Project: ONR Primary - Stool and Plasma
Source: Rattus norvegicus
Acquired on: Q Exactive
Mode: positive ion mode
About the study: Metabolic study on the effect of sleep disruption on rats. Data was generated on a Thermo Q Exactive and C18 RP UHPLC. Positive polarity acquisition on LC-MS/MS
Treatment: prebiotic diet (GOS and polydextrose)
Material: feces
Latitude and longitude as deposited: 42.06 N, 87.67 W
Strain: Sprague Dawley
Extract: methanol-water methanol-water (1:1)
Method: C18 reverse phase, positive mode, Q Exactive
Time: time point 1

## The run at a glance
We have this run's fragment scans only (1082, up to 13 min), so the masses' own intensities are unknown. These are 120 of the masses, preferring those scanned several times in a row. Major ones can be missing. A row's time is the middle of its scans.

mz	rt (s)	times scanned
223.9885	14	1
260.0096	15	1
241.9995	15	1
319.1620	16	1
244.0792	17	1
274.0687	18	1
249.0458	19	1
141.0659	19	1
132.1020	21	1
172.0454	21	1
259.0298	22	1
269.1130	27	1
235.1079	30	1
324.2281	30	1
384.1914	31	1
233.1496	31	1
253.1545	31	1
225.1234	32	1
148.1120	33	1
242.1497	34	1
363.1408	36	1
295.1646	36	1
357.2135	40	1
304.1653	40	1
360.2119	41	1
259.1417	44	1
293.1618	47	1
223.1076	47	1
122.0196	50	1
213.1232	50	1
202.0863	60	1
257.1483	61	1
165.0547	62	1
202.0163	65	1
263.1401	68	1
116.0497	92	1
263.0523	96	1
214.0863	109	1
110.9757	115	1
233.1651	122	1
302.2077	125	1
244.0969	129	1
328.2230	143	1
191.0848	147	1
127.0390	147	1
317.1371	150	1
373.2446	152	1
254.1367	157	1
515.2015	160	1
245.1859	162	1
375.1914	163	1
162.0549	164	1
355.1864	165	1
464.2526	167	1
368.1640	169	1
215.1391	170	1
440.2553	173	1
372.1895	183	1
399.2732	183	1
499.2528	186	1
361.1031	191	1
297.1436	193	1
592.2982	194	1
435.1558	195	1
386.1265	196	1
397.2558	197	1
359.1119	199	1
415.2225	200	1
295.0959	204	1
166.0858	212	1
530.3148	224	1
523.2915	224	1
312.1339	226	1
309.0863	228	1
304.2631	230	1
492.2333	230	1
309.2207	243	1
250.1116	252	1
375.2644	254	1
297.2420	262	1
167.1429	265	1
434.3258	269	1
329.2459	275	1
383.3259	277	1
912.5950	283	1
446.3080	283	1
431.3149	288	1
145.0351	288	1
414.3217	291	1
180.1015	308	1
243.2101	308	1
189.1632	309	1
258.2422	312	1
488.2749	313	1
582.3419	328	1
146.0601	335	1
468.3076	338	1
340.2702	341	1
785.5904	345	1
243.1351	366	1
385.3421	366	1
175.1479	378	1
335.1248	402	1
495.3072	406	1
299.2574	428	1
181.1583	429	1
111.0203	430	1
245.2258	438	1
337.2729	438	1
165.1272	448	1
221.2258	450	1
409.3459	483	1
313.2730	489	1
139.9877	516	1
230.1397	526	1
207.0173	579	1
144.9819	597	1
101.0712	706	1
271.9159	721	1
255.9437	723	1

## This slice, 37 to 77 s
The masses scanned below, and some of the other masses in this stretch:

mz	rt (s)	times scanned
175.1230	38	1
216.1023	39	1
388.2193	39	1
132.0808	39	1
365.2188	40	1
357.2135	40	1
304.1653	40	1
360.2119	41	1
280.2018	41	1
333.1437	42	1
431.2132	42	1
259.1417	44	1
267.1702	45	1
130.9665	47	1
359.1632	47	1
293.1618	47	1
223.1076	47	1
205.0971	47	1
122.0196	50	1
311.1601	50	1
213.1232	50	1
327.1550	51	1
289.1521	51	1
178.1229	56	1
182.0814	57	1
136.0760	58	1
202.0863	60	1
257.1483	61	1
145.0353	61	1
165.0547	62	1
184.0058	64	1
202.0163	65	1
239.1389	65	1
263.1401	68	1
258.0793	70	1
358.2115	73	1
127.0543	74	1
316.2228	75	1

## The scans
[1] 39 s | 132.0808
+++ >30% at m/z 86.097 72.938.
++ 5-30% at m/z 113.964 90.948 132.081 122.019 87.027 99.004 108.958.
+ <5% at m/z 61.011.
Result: Best ion formula, uncertain: C9H10N+. Some main peaks are unassigned, so the spectrum may be mixed.

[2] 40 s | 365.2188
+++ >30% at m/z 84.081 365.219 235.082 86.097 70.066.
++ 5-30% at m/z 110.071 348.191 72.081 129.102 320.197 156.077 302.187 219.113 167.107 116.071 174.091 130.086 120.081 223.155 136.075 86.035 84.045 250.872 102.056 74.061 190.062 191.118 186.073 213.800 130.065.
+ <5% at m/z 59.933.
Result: Best ion formula, uncertain: C18H29N4O4+. This scan alone may not settle the call. Estimated probability 0.51.
Peaks:
- m/z 365.219 precursor
- m/z 348.191 C18H26N3O4+ loss of NH3
- m/z 320.197 C17H26N3O3+ loss of CH3NO
- m/z 302.187 C17H24N3O2+ loss of CH5NO2
- m/z 235.082 C10H11N4O3+ loss of C8H18O
- m/z 223.155 C11H19N4O+ loss of C7H10O3
- m/z 219.113 C12H15N2O2+ loss of C6H14N2O2
- m/z 191.118 C11H15N2O+ loss of C7H14N2O3
- m/z 190.062 C9H8N3O2+ loss of C9H21NO2
- m/z 174.091 C11H12NO+ loss of C7H17N3O3
- m/z 167.107 C10H15O2+ loss of C8H14N4O2
- m/z 156.077 C6H10N3O2+
- m/z 136.075 C8H10NO+
- m/z 130.086 C6H12NO2+
- m/z 130.065 C9H8N+
- m/z 129.102 C6H13N2O+
- m/z 120.081 C8H10N+
- m/z 116.071 C5H10NO2+
- m/z 110.071 C5H8N3+
- m/z 102.056 C4H8NO2+
- m/z 86.097 C5H12N+
- m/z 84.081 C5H10N+
- m/z 84.045 C4H6NO+
- m/z 74.061 C3H8NO+
- m/z 72.081 C4H10N+
- m/z 70.066 C4H8N+

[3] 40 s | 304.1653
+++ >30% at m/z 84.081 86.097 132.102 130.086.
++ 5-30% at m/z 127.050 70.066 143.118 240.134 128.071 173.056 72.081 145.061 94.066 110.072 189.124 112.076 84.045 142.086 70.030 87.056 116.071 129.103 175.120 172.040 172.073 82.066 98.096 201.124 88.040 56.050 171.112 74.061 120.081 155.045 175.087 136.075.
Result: Best ion formula, uncertain: C16H22N3O3+. Estimated probability 0.52.
Peaks:
- m/z 240.134 C11H18N3O3+ loss of C5H4
- m/z 201.124 C9H17N2O3+ loss of C7H5N
- m/z 189.124 C8H17N2O3+ loss of C8H5N
- m/z 175.087 C10H11N2O+ loss of C6H11NO2
- m/z 172.073 C6H10N3O3+ loss of C10H12
- m/z 172.040 C10H6NO2+ loss of C6H16N2O
- m/z 171.112 C8H15N2O2+ loss of C8H7NO
- m/z 155.045 C6H7N2O3+ loss of C10H15N
- m/z 145.061 C5H9N2O3+ loss of C11H13N
- m/z 143.118 C7H15N2O+ loss of C9H7NO2
- m/z 142.086 C7H12NO2+ loss of C9H10N2O
- m/z 136.075 C8H10NO+ loss of C8H12N2O2
- m/z 132.102 C6H14NO2+ loss of C10H8N2O
- m/z 130.086 C6H12NO2+ loss of C10H10N2O
- m/z 129.103 C6H13N2O+ loss of C10H9NO2
- m/z 128.071 C6H10NO2+ loss of C10H12N2O
- m/z 127.050 C5H7N2O2+ loss of C11H15NO
- m/z 120.081 C8H10N+ loss of C8H12N2O3
- m/z 116.071 C5H10NO2+ loss of C11H12N2O
- m/z 112.076 C6H10NO+ loss of C10H12N2O2
- m/z 110.072 C5H8N3+ loss of C11H14O3
- m/z 98.096 C6H12N+
- m/z 94.066 C6H8N+
- m/z 88.040 C3H6NO2+
- m/z 87.056 C3H7N2O+
- m/z 86.097 C5H12N+
- m/z 84.081 C5H10N+
- m/z 84.045 C4H6NO+
- m/z 82.066 C5H8N+
- m/z 74.061 C3H8NO+
- m/z 72.081 C4H10N+
- m/z 70.066 C4H8N+
- m/z 70.030 C3H4NO+
- m/z 56.050 C3H6N+

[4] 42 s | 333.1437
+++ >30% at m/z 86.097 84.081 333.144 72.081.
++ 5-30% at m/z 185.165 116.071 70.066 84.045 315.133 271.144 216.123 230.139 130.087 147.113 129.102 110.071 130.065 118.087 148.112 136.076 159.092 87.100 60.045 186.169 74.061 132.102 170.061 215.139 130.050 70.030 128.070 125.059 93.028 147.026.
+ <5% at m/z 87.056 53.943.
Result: Best ion formula, uncertain: C17H21N2O5+. This ion alone may not settle the call. Estimated probability 0.70.
Peaks:
- m/z 333.144 precursor
- m/z 271.144 C16H19N2O2+ loss of CH2O3
- m/z 159.092 C10H11N2+ loss of C7H10O5
- m/z 148.112 C10H14N+ loss of C7H7NO5
- m/z 147.113 C6H15N2O2+ loss of C11H6O3
- m/z 136.076 C8H10NO+ loss of C9H11NO4
- m/z 132.102 C6H14NO2+
- m/z 130.087 C6H12NO2+
- m/z 130.065 C9H8N+
- m/z 130.050 C5H8NO3+
- m/z 129.102 C6H13N2O+
- m/z 128.070 C6H10NO2+
- m/z 125.059 C7H9O2+
- m/z 118.087 C5H12NO2+
- m/z 116.071 C5H10NO2+
- m/z 87.056 C3H7N2O+
- m/z 86.097 C5H12N+
- m/z 84.081 C5H10N+
- m/z 84.045 C4H6NO+
- m/z 74.061 C3H8NO+
- m/z 72.081 C4H10N+
- m/z 70.066 C4H8N+
- m/z 70.030 C3H4NO+
- m/z 60.045 C2H6NO+

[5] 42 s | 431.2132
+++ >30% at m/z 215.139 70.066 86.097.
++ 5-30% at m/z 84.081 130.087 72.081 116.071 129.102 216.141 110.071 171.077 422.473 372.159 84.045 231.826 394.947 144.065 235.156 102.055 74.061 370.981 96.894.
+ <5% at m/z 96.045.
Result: Low-mass fragments fit 171.077 C7H11N2O3+, 130.087 C6H12NO2+, 129.102 C6H13N2O+, 116.071 C5H10NO2+, 110.071 C5H8N3+, 102.055 C4H8NO2+, 86.097 C5H12N+, 84.081 C5H10N+, 84.045 C4H6NO+, 72.081 C4H10N+, 70.066 C4H8N+. Tentative formulas, best first: C18H31N4O8+ 0.15.

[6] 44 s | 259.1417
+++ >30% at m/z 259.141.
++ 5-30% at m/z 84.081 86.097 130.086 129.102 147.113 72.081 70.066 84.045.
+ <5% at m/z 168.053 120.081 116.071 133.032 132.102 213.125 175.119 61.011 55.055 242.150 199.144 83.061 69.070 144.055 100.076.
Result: Ion C13H20N2NaO2+, likely [M+Na]+ of C13H20N2O2; structure open. This ion alone may not settle the call. Estimated probability 0.80.
Peaks:
- m/z 259.141 precursor
- m/z 199.144 C10H19N2O2+ loss of C3HNa
- m/z 147.113 C6H15N2O2+ loss of C7H5Na
- m/z 132.102 C6H14NO2+ loss of C7H6NNa
- m/z 130.086 C6H12NO2+ loss of C7H8NNa
- m/z 129.102 C6H13N2O+ loss of C7H7NaO
- m/z 120.081 C8H10N+ loss of C5H10NNaO2
- m/z 116.071 C5H10NO2+ loss of C8H10NNa
- m/z 100.076 C5H10NO+ loss of C8H10NNaO
- m/z 86.097 C5H12N+ loss of C8H8NNaO2
- m/z 84.081 C5H10N+ loss of C8H10NNaO2
- m/z 84.045 C4H6NO+ loss of C9H14NNaO
- m/z 83.061 C4H7N2+ loss of C9H13NaO2
- m/z 72.081 C4H10N+ loss of C9H10NNaO2
- m/z 70.066 C4H8N+ loss of C9H12NNaO2
- m/z 69.070 C5H9+ loss of C8H11N2NaO2
- m/z 55.055 C4H7+

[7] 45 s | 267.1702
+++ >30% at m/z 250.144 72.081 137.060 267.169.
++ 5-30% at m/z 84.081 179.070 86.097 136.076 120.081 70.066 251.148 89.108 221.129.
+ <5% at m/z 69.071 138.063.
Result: Likely COc1cc(CCC(=O)NCCCCN)ccc1O (C14H22N2O3, [M+H]+). Estimated probability 0.75. Class: Phenols.
Possible structures for C14H22N2O3 [M+H]+ (probability):
- COc1cc(CCC(=O)NCCCCN)ccc1O 0.75
- other 0.25
Peaks:
- m/z 267.169 precursor
- m/z 250.144 C14H20NO3+ loss of NH3
- m/z 221.129 C12H17N2O2+ loss of C2H6O
- m/z 179.070 C10H11O3+ loss of C4H12N2
- m/z 137.060 C8H9O2+ loss of C6H14N2O
- m/z 136.076 C8H10NO+ loss of C6H13NO2
- m/z 120.081 C8H10N+ loss of C6H13NO3
- m/z 89.108 C4H13N2+ loss of C10H10O3
- m/z 86.097 C5H12N+ loss of C9H11NO3
- m/z 84.081 C5H10N+ loss of C9H13NO3
- m/z 72.081 C4H10N+ loss of C10H13NO3
- m/z 70.066 C4H8N+ loss of C10H15NO3
- m/z 69.071 C5H9+ loss of C9H14N2O3

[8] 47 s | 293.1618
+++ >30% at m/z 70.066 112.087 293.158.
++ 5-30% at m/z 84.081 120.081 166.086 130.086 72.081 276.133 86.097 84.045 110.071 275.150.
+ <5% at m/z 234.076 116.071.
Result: Best ion formula, uncertain: C14H21N4O3+. Estimated probability 0.58.
Peaks:
- m/z 293.158 precursor
- m/z 275.150 C14H19N4O2+ loss of H2O
- m/z 166.086 C9H12NO2+ loss of C5H9N3O
- m/z 130.086 C6H12NO2+ loss of C8H9N3O
- m/z 120.081 C8H10N+ loss of C6H11N3O3
- m/z 116.071 C5H10NO2+ loss of C9H11N3O
- m/z 112.087 C5H10N3+ loss of C9H11NO3
- m/z 110.071 C5H8N3+ loss of C9H13NO3
- m/z 86.097 C5H12N+
- m/z 84.081 C5H10N+
- m/z 84.045 C4H6NO+
- m/z 72.081 C4H10N+
- m/z 70.066 C4H8N+

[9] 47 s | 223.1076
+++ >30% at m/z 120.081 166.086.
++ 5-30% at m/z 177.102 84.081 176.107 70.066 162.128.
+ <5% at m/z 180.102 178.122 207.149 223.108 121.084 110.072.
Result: Glycyl-phenylalanine, NCC(=O)NC(Cc1ccccc1)C(=O)O or a close isomer (C11H14N2O3, [M+H]+). Estimated probability 0.91. Class: Carboxylic acids and derivatives.
Peaks:
- m/z 223.108 precursor
- m/z 180.102 C10H14NO2+ loss of HNCO
- m/z 177.102 C10H13N2O+ loss of CH2O2
- m/z 166.086 C9H12NO2+ loss of C2H3NO
- m/z 120.081 C8H10N+ loss of C3H5NO3
- m/z 84.081 C5H10N+ loss of C6H5NO3
- m/z 70.066 C4H8N+ loss of C7H7NO3

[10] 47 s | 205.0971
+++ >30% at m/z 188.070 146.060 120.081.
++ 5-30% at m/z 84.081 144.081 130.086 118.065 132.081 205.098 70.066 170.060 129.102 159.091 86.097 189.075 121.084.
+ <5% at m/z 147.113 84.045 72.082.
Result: Tentative: Tryptophan (C11H12N2O2, [M+H]+), OC(=O)C(N)Cc1c[nH]c2ccccc12, or a close isomer. The spectrum does not separate it from O=C(O)CNCc1c[nH]c2ccccc12.
Peaks:
- m/z 205.098 precursor
- m/z 188.070 C11H10NO2+ loss of NH3
- m/z 170.060 C11H8NO+ loss of H2O + NH3
- m/z 159.091 C10H11N2+ loss of CH2O2
- m/z 146.060 C9H8NO+ loss of C2H5NO
- m/z 144.081 C10H10N+ loss of CH3NO2
- m/z 132.081 C9H10N+ loss of C2H3NO2
- m/z 118.065 C8H8N+ loss of C3H5NO2

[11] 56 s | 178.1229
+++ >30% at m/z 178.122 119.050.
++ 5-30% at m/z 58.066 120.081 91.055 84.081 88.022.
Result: The ion is C11H16NO+. Estimated probability 1.00.
Possible structures for C11H16NO [M]+ (probability):
- (3-formylphenyl)methyl-trimethylazanium, C[N+](C)(C)Cc1cccc(C=O)c1 0.34
- (2-formylphenyl)methyl-trimethylazanium, C[N+](C)(C)Cc1ccccc1C=O 0.27
- trimethyl(phenacyl)azanium, C[N+](C)(C)CC(=O)c1ccccc1 0.16
- (4-formylphenyl)methyl-trimethylazanium, C[N+](C)(C)Cc1ccc(C=O)cc1 0.04
- other 0.19
Peaks:
- m/z 178.122 precursor
- m/z 120.081 C8H10N+ loss of C3H6O
- m/z 119.050 C8H7O+ loss of C3H9N
- m/z 91.055 C7H7+ loss of C4H9NO
- m/z 84.081 C5H10N+ loss of C6H6O
- m/z 58.066 C3H8N+ loss of C8H8O

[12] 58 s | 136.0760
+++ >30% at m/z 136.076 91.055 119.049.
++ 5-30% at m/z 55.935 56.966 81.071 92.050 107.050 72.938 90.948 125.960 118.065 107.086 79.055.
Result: The ion is C8H10NO+. Possibly formed in the source. Estimated probability 1.00.
Peaks:
- m/z 136.076 precursor
- m/z 119.049 C8H7O+ loss of NH3
- m/z 118.065 C8H8N+ loss of H2O
- m/z 107.050 C7H7O+ loss of CH3N
- m/z 92.050 C6H6N+ loss of C2H4O
- m/z 91.055 C7H7+ loss of CH3NO
- m/z 81.071 C6H9+ loss of C2HNO
- m/z 79.055 C6H7+ loss of C2H3NO

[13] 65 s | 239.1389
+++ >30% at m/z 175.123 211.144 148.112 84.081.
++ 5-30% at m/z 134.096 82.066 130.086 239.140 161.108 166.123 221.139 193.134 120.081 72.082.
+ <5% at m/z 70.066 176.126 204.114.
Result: Best ion formula, uncertain: C12H19N2O3+. Estimated probability 0.82.
Possible structures for C12H18N2O3 [M+H]+ (probability):
- 2-amino-6-(2-formyl-5-methylpyrrol-1-yl)hexanoic acid, Cc1ccc(C=O)n1CCCCC(N)C(=O)O (in silico) 0.19
- other 0.81
Peaks:
- m/z 239.140 precursor
- m/z 211.144 C11H19N2O2+ loss of CO
- m/z 193.134 C11H17N2O+ loss of CH2O2
- m/z 175.123 C11H15N2+ loss of CH2O2 + H2O
- m/z 166.123 C10H16NO+ loss of C2H3NO2
- m/z 161.108 C10H13N2+ loss of C2H6O3
- m/z 148.112 C10H14N+ loss of C2H5NO3
- m/z 134.096 C9H12N+ loss of C3H7NO3
- m/z 130.086 C6H12NO2+ loss of C6H7NO
- m/z 120.081 C8H10N+ loss of C4H9NO3
- m/z 84.081 C5H10N+ loss of C7H9NO3
- m/z 82.066 C5H8N+ loss of C7H11NO3
- m/z 72.082 C4H10N+ loss of C8H9NO3
- m/z 70.066 C4H8N+ loss of C8H11NO3

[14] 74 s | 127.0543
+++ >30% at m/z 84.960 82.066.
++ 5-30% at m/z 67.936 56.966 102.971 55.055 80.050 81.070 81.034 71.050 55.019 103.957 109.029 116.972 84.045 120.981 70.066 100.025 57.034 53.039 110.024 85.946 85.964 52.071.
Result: Unassigned.

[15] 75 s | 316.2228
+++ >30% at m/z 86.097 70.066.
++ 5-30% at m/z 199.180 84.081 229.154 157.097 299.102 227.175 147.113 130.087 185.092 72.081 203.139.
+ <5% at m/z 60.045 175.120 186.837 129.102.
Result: Ion C15H30N3O4+, likely [M+H]+ of C15H29N3O4; structure open. Estimated probability 0.94.
Peaks:
- m/z 229.154 C11H21N2O3+ loss of C4H9NO
- m/z 227.175 C12H23N2O2+ loss of C3H7NO2
- m/z 203.139 C9H19N2O3+ loss of C6H11NO
- m/z 199.180 C11H23N2O+ loss of C4H7NO3
- m/z 185.092 C8H13N2O3+ loss of C7H17NO
- m/z 157.097 C7H13N2O2+ loss of C8H17NO2
- m/z 147.113 C6H15N2O2+ loss of C9H15NO2
- m/z 130.087 C6H12NO2+ loss of C9H18N2O2
- m/z 129.102 C6H13N2O+ loss of C9H17NO3
- m/z 86.097 C5H12N+
- m/z 84.081 C5H10N+
- m/z 72.081 C4H10N+
- m/z 70.066 C4H8N+
- m/z 60.045 C2H6NO+

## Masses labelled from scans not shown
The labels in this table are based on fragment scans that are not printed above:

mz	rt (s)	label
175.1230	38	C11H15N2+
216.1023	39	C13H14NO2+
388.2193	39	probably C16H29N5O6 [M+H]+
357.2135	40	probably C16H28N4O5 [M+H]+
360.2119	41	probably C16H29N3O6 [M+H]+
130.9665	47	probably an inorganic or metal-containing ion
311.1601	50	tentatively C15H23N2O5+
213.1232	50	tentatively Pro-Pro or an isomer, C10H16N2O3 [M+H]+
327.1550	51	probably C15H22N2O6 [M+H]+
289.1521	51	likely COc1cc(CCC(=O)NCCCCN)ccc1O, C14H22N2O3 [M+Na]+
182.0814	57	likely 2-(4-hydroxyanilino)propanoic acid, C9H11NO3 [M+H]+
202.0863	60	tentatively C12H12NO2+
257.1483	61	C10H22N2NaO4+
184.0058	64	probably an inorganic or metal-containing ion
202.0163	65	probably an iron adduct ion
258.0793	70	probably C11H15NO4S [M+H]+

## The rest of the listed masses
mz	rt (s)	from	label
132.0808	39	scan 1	tentatively C9H10N+ (the spectrum may be mixed)
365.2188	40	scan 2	tentatively C18H29N4O4+
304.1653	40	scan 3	tentatively C16H22N3O3+
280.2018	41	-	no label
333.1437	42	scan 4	tentatively C17H21N2O5+
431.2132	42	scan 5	no label
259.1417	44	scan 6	probably C13H20N2O2 [M+Na]+
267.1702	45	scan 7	likely COc1cc(CCC(=O)NCCCCN)ccc1O, C14H22N2O3 [M+H]+
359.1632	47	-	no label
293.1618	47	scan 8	tentatively C14H21N4O3+
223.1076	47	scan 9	Glycyl-phenylalanine or an isomer, C11H14N2O3 [M+H]+
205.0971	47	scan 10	tentatively Tryptophan or an isomer, C11H12N2O2 [M+H]+
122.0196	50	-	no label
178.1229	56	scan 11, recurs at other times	C11H16NO+ (perhaps background, or a peak's tail)
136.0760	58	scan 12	C8H10NO+
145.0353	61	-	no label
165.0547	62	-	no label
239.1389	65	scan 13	tentatively C12H19N2O3+
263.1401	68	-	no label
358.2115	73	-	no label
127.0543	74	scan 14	no label
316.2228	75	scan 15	probably C15H29N3O4 [M+H]+